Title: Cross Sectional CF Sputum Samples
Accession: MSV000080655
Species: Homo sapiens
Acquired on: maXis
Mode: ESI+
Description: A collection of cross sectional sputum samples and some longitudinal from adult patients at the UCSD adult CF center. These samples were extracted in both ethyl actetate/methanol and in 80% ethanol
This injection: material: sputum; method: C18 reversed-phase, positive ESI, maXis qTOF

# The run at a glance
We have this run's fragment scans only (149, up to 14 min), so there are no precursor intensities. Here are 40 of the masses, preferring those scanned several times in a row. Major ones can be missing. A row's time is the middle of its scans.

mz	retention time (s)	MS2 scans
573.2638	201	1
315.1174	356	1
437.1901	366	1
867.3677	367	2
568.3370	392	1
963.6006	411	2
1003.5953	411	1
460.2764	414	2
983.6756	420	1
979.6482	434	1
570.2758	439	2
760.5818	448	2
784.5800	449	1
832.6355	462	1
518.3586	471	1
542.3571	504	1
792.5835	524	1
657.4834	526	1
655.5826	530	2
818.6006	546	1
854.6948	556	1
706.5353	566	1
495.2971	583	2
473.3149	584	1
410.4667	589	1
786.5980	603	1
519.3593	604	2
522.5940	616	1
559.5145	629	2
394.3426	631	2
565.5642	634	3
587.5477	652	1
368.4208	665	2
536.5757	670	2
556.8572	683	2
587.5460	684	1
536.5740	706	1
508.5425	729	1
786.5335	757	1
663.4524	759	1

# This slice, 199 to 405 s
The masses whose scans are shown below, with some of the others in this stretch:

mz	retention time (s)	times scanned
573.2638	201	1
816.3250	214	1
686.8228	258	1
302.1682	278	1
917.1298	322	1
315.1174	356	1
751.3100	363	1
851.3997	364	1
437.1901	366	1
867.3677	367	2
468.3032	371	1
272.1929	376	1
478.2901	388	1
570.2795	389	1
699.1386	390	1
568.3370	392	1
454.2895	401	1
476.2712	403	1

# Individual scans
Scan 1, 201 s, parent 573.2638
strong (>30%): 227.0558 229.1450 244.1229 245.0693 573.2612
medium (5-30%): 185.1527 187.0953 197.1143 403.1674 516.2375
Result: Not annotated.

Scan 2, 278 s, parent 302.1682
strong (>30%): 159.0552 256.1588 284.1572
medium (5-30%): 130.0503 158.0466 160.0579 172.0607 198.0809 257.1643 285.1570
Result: Mass differences fit H2O to 284.1572.

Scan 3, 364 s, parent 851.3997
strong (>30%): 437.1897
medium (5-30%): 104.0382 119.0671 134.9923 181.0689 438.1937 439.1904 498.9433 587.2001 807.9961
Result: Best ion formula, uncertain: C48H60NaO12+. This scan alone may not settle the call.
Assigned peaks:
587.2001: C35H32NaO7+
134.9923: C3H3O6+

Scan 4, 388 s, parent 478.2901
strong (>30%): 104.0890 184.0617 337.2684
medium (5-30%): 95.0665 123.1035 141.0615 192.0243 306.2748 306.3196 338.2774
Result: Best ion formula, uncertain: C23H45NO7P+. This scan alone may not settle the call.

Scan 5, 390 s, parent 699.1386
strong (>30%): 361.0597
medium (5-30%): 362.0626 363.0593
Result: Best ion formula, uncertain: C29H31O20+.
Assigned peaks:
361.0597: C10H17O14+

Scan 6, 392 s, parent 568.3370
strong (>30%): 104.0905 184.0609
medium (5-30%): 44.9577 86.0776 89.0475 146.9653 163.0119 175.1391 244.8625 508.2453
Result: A weak lead: LPC 22:6, C30H50NO7P, [M+H]+. This scan alone may not settle the call.

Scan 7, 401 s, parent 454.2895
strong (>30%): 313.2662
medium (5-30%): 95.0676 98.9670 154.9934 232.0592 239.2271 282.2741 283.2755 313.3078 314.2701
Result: The ion is C21H45NO7P+. Likely class: Glycerophospholipids. This scan alone may not settle the call.
Assigned peaks:
313.3078: C20H41O2+

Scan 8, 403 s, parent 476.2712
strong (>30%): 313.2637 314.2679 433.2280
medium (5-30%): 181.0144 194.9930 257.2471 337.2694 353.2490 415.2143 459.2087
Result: Best ion formula, uncertain: C21H44NNaO7P+. This scan alone may not settle the call.

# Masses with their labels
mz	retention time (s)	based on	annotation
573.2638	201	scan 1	no label
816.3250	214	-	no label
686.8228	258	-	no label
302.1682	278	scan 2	no label
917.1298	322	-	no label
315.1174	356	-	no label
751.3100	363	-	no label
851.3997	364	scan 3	tentatively C48H60NaO12+
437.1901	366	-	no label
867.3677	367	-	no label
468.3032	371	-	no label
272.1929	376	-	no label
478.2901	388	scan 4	tentatively C23H45NO7P+
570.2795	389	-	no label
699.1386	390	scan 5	tentatively C29H31O20+
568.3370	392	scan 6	tentatively LPC 22:6, C30H50NO7P [M+H]+
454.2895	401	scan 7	probably C21H45NO7P+
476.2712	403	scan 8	tentatively C21H44NNaO7P+